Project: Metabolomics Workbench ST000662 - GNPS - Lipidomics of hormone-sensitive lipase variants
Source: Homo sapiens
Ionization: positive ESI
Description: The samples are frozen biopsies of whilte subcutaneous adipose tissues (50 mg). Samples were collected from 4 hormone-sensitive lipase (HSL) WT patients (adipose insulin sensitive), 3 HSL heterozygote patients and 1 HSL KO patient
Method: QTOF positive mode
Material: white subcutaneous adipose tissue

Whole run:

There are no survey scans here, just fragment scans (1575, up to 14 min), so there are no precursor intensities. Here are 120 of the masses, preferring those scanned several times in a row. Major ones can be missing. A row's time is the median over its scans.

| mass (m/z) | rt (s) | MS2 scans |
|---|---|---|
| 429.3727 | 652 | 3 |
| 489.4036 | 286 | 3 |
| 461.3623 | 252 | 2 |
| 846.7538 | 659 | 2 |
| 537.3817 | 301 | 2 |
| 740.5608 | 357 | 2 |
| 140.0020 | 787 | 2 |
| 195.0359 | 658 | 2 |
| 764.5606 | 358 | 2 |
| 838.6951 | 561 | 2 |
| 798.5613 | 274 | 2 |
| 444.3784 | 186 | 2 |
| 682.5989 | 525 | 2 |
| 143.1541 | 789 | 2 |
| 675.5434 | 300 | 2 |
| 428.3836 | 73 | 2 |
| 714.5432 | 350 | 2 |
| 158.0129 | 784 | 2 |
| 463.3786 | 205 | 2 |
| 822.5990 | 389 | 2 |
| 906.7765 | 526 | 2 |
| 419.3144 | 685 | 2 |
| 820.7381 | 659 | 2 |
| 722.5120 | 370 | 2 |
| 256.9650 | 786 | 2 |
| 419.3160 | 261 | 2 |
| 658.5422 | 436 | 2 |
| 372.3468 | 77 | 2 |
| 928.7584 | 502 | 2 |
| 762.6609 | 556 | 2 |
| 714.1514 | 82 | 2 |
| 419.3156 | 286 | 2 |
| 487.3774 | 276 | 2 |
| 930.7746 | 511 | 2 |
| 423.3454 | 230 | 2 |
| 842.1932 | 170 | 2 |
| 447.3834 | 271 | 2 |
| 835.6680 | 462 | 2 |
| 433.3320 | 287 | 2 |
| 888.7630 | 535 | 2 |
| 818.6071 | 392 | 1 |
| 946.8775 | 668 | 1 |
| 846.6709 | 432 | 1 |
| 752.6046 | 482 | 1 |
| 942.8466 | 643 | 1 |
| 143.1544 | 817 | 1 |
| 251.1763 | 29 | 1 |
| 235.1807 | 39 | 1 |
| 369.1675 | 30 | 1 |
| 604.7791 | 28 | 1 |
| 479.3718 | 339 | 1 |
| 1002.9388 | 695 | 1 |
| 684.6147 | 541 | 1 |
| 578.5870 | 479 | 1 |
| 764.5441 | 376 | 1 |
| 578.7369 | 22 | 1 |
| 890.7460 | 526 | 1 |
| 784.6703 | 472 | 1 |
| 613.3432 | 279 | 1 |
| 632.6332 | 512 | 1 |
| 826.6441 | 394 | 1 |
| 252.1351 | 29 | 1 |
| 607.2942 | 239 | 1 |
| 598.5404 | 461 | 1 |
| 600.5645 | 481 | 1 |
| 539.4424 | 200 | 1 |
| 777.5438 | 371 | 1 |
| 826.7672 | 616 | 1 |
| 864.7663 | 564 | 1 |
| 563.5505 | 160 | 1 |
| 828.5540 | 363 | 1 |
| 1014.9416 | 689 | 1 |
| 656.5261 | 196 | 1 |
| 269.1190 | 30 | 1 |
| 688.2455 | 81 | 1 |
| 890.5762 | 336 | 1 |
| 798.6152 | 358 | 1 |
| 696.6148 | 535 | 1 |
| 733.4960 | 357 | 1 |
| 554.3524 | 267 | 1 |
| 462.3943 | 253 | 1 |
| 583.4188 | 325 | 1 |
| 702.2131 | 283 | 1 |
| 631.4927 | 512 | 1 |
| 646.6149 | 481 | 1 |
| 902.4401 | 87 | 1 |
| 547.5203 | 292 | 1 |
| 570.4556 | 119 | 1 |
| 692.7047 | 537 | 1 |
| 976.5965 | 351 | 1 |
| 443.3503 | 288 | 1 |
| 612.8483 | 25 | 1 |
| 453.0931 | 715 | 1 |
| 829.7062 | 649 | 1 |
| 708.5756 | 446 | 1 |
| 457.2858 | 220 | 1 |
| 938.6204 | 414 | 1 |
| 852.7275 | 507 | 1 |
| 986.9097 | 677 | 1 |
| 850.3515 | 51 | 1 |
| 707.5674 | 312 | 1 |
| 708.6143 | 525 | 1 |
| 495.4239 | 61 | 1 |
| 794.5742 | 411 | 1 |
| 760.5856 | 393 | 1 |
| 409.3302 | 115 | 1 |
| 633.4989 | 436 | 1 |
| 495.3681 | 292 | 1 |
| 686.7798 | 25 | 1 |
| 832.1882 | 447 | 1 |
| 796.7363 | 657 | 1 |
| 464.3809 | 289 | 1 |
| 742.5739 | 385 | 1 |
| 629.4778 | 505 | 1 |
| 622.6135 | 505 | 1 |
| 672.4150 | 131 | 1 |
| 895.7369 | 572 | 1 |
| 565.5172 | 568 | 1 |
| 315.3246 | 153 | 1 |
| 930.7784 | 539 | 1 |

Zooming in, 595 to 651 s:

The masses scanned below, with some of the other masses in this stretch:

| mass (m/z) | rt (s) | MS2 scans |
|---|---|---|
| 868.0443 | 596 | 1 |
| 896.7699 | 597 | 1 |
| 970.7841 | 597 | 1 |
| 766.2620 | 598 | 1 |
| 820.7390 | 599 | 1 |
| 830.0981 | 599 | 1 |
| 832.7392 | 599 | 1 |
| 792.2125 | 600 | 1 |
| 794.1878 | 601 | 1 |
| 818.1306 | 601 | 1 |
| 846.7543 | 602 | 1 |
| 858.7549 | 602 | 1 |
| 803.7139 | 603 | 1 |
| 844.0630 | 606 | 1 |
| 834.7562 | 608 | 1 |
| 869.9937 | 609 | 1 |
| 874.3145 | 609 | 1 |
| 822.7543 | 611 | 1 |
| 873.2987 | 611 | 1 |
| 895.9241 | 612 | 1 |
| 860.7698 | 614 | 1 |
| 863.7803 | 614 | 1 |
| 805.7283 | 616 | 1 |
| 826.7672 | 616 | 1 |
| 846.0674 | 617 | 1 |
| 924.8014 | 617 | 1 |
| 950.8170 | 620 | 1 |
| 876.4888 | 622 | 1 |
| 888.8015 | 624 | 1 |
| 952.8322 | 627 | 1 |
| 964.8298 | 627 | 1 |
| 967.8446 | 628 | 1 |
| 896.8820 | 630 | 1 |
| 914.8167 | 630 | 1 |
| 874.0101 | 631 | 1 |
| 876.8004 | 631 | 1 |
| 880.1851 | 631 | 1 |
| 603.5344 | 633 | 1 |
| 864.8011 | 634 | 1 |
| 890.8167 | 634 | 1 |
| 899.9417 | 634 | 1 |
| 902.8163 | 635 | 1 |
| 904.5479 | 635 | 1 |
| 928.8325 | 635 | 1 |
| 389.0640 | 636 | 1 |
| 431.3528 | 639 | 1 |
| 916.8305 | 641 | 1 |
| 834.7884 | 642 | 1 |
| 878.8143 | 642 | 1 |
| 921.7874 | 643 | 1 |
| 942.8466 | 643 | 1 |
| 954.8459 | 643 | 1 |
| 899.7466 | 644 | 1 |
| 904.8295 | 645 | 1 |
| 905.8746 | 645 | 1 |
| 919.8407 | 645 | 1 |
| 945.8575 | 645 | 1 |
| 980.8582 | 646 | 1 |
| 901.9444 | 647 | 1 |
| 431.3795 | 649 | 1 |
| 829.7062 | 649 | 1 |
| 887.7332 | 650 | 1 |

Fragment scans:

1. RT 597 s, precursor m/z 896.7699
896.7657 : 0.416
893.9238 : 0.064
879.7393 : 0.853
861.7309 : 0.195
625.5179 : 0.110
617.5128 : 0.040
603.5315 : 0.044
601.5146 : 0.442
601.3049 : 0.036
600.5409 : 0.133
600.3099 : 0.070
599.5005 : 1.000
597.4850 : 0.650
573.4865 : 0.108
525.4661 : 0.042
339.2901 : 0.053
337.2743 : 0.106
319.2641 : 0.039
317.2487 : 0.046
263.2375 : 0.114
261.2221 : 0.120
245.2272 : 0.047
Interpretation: Fragment formulas: 879.7393 C57H99O6+, 599.5005 C39H67O4+. Level 3: TG 54:6 | C57H98O6 | [M+NH4]+.

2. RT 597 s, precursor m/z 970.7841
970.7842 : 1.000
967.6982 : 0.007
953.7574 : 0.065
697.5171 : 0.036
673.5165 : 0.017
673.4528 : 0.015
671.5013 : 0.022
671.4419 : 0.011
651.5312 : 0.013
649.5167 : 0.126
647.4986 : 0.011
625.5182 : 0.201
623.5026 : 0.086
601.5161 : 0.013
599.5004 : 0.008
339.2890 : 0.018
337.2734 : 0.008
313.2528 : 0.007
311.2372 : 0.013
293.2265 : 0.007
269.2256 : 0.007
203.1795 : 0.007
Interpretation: Fragment formulas: 953.7574 C63H101O6+, 649.5167 C43H69O4+, 625.5182 C41H69O4+, 623.5026 C41H67O4+. Level 3: TG 60:11 | C63H100O6 | [M+NH4]+. Only the total of carbons and double bonds is known.

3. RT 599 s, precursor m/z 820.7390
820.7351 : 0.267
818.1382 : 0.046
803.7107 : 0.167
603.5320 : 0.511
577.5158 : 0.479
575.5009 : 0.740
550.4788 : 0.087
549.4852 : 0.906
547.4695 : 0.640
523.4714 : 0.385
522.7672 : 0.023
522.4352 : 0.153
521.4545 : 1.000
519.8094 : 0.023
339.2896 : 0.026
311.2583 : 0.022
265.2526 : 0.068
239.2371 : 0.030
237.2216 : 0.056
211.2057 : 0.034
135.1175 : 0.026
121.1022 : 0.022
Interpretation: Fragment formulas: 549.4852 C35H65O4+, 521.4545 C33H61O4+. [M+NH4]+ of TG 48:2, C51H94O6 (rule-based lipid annotation).

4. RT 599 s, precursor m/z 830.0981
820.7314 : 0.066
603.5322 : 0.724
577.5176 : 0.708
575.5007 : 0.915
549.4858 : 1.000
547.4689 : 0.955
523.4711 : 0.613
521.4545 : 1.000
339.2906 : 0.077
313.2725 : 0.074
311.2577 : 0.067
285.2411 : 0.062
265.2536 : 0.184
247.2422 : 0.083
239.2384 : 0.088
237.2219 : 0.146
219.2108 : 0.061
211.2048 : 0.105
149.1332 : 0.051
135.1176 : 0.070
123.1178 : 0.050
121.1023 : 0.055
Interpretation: By mass alone: 149.1332 C11H17+, 135.1176 C10H15+, 121.1023 C9H13+.

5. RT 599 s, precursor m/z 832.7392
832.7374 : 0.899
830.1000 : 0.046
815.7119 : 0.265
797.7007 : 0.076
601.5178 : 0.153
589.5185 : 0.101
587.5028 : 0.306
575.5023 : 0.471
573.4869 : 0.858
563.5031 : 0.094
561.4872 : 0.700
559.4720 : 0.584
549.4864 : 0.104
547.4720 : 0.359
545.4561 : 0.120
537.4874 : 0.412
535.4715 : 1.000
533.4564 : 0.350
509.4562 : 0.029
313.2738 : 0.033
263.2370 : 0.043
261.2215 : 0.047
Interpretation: Fragment formulas: 575.5023 C37H67O4+, 573.4869 C37H65O4+, 561.4872 C36H65O4+, 559.4720 C36H63O4+, 537.4874 C34H65O4+, 535.4715 C34H63O4+. triacylglycerol; TG 49:3; C52H94O6; [M+NH4]+.

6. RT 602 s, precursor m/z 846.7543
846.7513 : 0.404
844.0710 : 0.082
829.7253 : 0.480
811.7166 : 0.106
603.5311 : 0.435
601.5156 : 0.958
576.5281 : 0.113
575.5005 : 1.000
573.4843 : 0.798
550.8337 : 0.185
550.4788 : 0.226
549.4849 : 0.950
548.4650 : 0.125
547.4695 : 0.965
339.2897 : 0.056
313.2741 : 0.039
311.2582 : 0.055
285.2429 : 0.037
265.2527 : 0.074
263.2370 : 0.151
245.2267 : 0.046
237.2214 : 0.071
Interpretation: Fragments: 575.5005 C37H67O4+, 549.4849 C35H65O4+, 547.4695 C35H63O4+. Level 3: TG 50:3 | C53H96O6 | [M+NH4]+.

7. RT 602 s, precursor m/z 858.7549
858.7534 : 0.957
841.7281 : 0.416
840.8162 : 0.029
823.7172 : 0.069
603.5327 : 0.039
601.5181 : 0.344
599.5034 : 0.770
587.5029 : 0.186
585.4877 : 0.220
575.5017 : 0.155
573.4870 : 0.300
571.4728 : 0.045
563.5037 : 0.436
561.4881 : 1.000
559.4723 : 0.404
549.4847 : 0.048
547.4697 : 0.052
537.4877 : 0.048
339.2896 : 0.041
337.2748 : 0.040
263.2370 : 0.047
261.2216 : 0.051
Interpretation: Assigned ions: 841.7281 C54H97O6+, 599.5034 C39H67O4+, 563.5037 C36H67O4+, 561.4881 C36H65O4+. triacylglycerol; TG 51:4; C54H96O6; [M+NH4]+.

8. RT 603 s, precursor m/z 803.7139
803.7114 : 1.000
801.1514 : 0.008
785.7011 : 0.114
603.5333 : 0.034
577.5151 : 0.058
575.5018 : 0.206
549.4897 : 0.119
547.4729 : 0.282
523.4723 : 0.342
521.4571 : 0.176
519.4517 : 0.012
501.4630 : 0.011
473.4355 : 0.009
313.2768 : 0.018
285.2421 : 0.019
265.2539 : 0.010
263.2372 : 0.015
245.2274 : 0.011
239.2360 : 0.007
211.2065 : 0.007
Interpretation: Appears at about the same time as scan 3, and together they fit one molecule, C51H94O6, as [M+NH4]+ there and [M+H]+ here. That would make the ion C51H95O6+.

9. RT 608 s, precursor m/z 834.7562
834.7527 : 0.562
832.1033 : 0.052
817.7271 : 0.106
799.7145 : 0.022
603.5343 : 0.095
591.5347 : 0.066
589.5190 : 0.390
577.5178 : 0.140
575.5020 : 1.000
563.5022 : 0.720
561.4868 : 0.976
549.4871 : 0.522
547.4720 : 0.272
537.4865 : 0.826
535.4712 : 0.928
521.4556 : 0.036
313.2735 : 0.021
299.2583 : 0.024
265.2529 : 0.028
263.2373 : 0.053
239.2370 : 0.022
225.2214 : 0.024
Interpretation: Level 3: TG 49:2 | C52H96O6 | [M+NH4]+.

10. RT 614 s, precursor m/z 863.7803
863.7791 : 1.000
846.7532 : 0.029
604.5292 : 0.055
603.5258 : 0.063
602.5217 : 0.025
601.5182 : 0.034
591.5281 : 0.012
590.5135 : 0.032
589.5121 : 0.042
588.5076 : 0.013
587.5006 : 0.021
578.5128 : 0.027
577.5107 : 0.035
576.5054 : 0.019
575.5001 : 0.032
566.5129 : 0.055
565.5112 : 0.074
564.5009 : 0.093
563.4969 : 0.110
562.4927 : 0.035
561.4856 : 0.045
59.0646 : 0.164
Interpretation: Neutral losses: NH3 to 846.7532. Best ion formula, uncertain: C53H103N2O6+. This ion alone may not settle the call. (p = 0.80)

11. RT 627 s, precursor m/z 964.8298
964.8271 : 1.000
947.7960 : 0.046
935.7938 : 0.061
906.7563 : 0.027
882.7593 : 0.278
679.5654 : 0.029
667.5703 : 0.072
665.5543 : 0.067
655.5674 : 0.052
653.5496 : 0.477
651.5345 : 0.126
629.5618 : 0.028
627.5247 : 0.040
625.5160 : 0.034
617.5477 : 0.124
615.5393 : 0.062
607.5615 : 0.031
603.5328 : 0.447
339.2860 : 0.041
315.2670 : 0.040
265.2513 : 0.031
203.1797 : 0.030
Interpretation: Best ion formula, uncertain: C62H110NO6+. (p = 0.84) Likely class: Glycerolipids.

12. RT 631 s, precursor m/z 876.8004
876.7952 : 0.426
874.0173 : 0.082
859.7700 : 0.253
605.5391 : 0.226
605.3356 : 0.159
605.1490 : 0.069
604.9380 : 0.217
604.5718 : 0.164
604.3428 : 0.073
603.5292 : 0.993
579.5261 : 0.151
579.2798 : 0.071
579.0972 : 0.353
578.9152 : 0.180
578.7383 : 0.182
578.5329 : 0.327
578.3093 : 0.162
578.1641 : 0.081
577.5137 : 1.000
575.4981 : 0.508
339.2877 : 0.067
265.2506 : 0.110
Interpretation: Ion formula C55H106NO6+; adduct and structure open. A better scan would help confirm this.

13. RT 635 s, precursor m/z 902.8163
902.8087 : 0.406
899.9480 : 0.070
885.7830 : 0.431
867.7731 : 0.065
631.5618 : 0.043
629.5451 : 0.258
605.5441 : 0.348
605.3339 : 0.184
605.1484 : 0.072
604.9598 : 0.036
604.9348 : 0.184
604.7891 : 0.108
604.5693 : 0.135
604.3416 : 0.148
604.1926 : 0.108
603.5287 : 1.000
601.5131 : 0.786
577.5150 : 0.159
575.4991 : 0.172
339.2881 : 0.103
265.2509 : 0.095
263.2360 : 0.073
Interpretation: Ion formula C57H108NO6+; adduct and structure open. This ion alone may not settle the call.

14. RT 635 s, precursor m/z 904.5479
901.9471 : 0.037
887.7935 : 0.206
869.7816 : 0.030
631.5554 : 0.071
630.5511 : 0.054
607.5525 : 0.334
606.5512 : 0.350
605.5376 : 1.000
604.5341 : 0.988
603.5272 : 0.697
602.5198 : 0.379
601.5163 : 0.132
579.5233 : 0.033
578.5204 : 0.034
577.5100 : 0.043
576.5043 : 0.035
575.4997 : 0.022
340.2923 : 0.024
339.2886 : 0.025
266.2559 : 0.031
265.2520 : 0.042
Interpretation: Best ion formula, uncertain: C42H82NO19+. The call may need more than this one scan.

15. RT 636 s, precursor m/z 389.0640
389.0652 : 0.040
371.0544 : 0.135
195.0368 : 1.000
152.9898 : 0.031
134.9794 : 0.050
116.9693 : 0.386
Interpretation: The ion at 195.0368 would be the monomer if this is a proton-bound dimer. Neutral losses: H2O to 371.0544.

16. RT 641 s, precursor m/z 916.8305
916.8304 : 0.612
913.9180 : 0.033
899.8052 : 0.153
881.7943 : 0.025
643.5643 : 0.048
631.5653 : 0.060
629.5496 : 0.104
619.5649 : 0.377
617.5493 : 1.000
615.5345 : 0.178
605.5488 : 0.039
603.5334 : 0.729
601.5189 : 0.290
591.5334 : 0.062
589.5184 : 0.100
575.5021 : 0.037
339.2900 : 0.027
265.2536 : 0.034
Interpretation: Assigned product ions: 619.5649 C40H75O4+, 617.5493 C40H73O4+, 603.5334 C39H71O4+, 601.5189 C39H69O4+. triacylglycerol; TG 55:3; C58H106O6; [M+NH4]+. Sum composition; the individual chains are not resolved.

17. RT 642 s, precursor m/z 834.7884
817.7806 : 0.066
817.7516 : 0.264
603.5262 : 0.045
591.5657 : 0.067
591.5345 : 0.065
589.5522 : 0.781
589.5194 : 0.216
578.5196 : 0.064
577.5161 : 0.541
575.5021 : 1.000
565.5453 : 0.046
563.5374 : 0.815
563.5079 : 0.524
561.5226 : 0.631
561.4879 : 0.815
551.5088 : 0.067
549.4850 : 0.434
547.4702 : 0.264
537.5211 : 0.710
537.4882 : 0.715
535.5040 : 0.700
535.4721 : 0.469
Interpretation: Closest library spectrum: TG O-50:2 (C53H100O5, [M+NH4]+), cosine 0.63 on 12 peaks; too weak to name it.

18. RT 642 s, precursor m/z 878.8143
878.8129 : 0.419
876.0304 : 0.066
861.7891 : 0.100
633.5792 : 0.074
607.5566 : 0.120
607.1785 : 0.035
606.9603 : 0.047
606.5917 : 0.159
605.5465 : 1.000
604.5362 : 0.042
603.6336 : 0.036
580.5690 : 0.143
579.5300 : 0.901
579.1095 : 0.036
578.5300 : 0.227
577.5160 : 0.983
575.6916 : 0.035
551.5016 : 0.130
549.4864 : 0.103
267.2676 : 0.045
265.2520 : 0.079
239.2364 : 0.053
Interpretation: [M+NH4]+ of TG 52:1, C55H104O6 (rule-based lipid annotation).

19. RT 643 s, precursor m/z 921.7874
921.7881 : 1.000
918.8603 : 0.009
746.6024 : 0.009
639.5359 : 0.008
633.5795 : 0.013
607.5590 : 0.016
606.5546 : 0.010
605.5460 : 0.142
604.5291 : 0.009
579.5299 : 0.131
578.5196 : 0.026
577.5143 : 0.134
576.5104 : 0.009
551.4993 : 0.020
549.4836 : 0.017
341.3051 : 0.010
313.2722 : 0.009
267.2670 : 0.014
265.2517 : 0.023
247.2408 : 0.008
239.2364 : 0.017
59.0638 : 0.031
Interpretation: Comes out with scan 16, and the two masses fit one molecule, C58H106O6, as [M+NH4]+ there and [M+Na]+ here. That would make the ion C58H106NaO6+.

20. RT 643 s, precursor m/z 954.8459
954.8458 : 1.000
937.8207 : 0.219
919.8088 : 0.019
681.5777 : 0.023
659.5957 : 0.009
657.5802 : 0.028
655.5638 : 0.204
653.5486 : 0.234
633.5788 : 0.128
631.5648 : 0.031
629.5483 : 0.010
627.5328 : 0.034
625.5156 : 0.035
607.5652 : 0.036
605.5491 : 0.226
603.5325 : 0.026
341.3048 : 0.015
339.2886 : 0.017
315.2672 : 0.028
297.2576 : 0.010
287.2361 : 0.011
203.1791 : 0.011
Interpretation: Fragment formulas: 653.5486 C43H73O4+, 605.5491 C39H73O4+. Lipid: TG 58:5 (C61H108O6, [M+NH4]+).

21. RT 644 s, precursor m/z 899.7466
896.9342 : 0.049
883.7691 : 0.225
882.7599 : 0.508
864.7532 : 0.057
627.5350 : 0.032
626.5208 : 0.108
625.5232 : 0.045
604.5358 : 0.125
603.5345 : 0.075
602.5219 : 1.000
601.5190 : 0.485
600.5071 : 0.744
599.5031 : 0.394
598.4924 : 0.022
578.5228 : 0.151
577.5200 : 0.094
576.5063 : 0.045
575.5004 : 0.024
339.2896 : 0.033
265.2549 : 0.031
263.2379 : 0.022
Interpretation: Elutes with scan 18, and the two masses fit one molecule, C55H104O6, as [M+NH4]+ there and [M+K]+ here. That would make the ion C55H104KO6+.

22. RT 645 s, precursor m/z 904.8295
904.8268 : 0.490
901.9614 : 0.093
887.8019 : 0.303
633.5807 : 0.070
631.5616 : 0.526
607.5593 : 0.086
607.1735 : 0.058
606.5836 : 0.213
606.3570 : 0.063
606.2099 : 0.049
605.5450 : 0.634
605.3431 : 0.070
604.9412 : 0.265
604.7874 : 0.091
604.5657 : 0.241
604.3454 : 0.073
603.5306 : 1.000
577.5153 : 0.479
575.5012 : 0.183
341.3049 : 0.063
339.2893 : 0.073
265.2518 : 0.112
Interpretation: Neutral losses: NH3 to 887.8019. Best ion formula, uncertain: C57H110NO6+. This ion alone may not settle the call.

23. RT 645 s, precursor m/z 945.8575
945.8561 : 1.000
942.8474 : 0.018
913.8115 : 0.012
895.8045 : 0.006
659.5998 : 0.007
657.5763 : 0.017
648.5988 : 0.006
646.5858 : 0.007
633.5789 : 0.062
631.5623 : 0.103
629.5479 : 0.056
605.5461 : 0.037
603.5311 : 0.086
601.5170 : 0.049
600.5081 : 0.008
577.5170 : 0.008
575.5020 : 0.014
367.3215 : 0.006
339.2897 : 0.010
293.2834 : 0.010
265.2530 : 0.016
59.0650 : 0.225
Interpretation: Best ion formula, uncertain: C59H113N2O6+. This ion alone may not settle the call. (p = 0.80)

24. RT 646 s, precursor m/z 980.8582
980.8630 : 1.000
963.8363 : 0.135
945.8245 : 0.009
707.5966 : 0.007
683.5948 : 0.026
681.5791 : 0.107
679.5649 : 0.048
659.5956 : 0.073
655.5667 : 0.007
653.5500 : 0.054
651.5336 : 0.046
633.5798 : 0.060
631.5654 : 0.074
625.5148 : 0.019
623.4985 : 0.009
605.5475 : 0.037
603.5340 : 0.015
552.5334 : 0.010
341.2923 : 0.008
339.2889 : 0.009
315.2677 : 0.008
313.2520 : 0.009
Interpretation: Fragments: 963.8363 C63H111O6+, 681.5791 C45H77O4+. Likely formula C63H110O6 ([M+NH4]+, ion C63H114NO6+). (p = 0.99)

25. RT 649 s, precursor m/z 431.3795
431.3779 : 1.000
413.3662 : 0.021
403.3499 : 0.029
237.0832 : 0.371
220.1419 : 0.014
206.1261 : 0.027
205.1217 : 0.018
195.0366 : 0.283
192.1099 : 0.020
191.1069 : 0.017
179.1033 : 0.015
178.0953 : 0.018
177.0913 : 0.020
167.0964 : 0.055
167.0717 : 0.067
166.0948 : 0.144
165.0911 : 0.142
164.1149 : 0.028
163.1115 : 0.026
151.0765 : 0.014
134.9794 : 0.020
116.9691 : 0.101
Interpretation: Best ion formula, uncertain: C29H49O2+. The selected precursor is its M+2 isotope peak.

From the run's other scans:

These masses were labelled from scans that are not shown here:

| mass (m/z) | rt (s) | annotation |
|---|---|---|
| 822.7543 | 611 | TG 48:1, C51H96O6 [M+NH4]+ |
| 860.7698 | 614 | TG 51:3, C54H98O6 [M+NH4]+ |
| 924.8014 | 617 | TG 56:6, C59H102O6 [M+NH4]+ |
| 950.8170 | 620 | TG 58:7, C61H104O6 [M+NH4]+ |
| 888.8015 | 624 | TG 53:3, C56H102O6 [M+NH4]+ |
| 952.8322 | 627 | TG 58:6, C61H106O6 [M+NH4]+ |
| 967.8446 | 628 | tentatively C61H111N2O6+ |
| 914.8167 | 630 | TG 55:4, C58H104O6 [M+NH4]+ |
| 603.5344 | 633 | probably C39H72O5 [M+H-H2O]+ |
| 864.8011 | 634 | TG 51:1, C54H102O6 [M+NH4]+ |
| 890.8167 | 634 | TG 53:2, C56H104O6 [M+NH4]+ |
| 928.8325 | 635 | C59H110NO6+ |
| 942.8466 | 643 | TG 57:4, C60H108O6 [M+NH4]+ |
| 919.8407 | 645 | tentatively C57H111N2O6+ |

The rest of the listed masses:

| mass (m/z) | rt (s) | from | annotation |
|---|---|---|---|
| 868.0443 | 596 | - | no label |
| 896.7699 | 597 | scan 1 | TG 54:6, C57H98O6 [M+NH4]+ |
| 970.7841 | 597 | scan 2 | TG 60:11, C63H100O6 [M+NH4]+ |
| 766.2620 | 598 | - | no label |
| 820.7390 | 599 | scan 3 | TG 48:2, C51H94O6 [M+NH4]+ |
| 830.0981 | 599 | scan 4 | no label |
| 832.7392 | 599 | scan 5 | TG 49:3, C52H94O6 [M+NH4]+ |
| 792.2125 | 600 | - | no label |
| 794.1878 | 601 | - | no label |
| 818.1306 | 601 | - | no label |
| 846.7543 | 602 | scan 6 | TG 50:3, C53H96O6 [M+NH4]+ |
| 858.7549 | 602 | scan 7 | TG 51:4, C54H96O6 [M+NH4]+ |
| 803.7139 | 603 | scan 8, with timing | probably [M+H]+ of the molecule that gives 820.7390 (TG 48:2) |
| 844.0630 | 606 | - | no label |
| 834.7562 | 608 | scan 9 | TG 49:2, C52H96O6 [M+NH4]+ |
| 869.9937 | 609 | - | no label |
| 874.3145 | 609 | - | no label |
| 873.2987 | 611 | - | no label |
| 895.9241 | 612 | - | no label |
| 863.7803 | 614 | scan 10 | tentatively C53H103N2O6+ |
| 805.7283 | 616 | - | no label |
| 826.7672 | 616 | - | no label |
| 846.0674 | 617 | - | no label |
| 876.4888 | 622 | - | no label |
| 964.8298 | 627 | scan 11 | tentatively C62H110NO6+ |
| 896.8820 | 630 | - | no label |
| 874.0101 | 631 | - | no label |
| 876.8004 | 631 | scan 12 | probably C55H106NO6+ |
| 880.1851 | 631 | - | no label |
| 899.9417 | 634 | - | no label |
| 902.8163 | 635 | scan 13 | probably C57H108NO6+ |
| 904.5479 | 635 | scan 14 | tentatively C42H82NO19+ |
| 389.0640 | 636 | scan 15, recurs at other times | no label (perhaps background, or a peak's tail) |
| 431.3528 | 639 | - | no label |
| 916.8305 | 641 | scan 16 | TG 55:3, C58H106O6 [M+NH4]+ |
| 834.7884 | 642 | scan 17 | no label |
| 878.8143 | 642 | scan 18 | TG 52:1, C55H104O6 [M+NH4]+ |
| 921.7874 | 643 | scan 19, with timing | probably [M+Na]+ of the molecule that gives 916.8305 (TG 55:3) |
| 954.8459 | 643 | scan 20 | TG 58:5, C61H108O6 [M+NH4]+ |
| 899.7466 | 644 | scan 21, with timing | probably [M+K]+ of the molecule that gives 878.8143 (TG 52:1) |
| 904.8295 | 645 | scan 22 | tentatively C57H110NO6+ |
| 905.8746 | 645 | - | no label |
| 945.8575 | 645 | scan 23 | tentatively C59H113N2O6+ |
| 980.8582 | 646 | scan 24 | probably C63H110O6 [M+NH4]+ |
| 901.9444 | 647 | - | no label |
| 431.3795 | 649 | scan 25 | perhaps an isotope peak of C29H49O2+ |
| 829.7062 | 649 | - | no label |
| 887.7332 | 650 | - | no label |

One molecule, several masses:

- At 599 s, 2 masses probably come from one molecule, TG 48:2 (C51H94O6): 820.7390 [M+NH4]+ and 803.7139 [M+H]+.
- At 641 s, 2 masses probably come from one molecule, TG 55:3 (C58H106O6): 916.8305 [M+NH4]+ and 921.7874 [M+Na]+.
- At 642 s, 2 masses probably come from one molecule, TG 52:1 (C55H104O6): 878.8143 [M+NH4]+ and 899.7466 [M+K]+.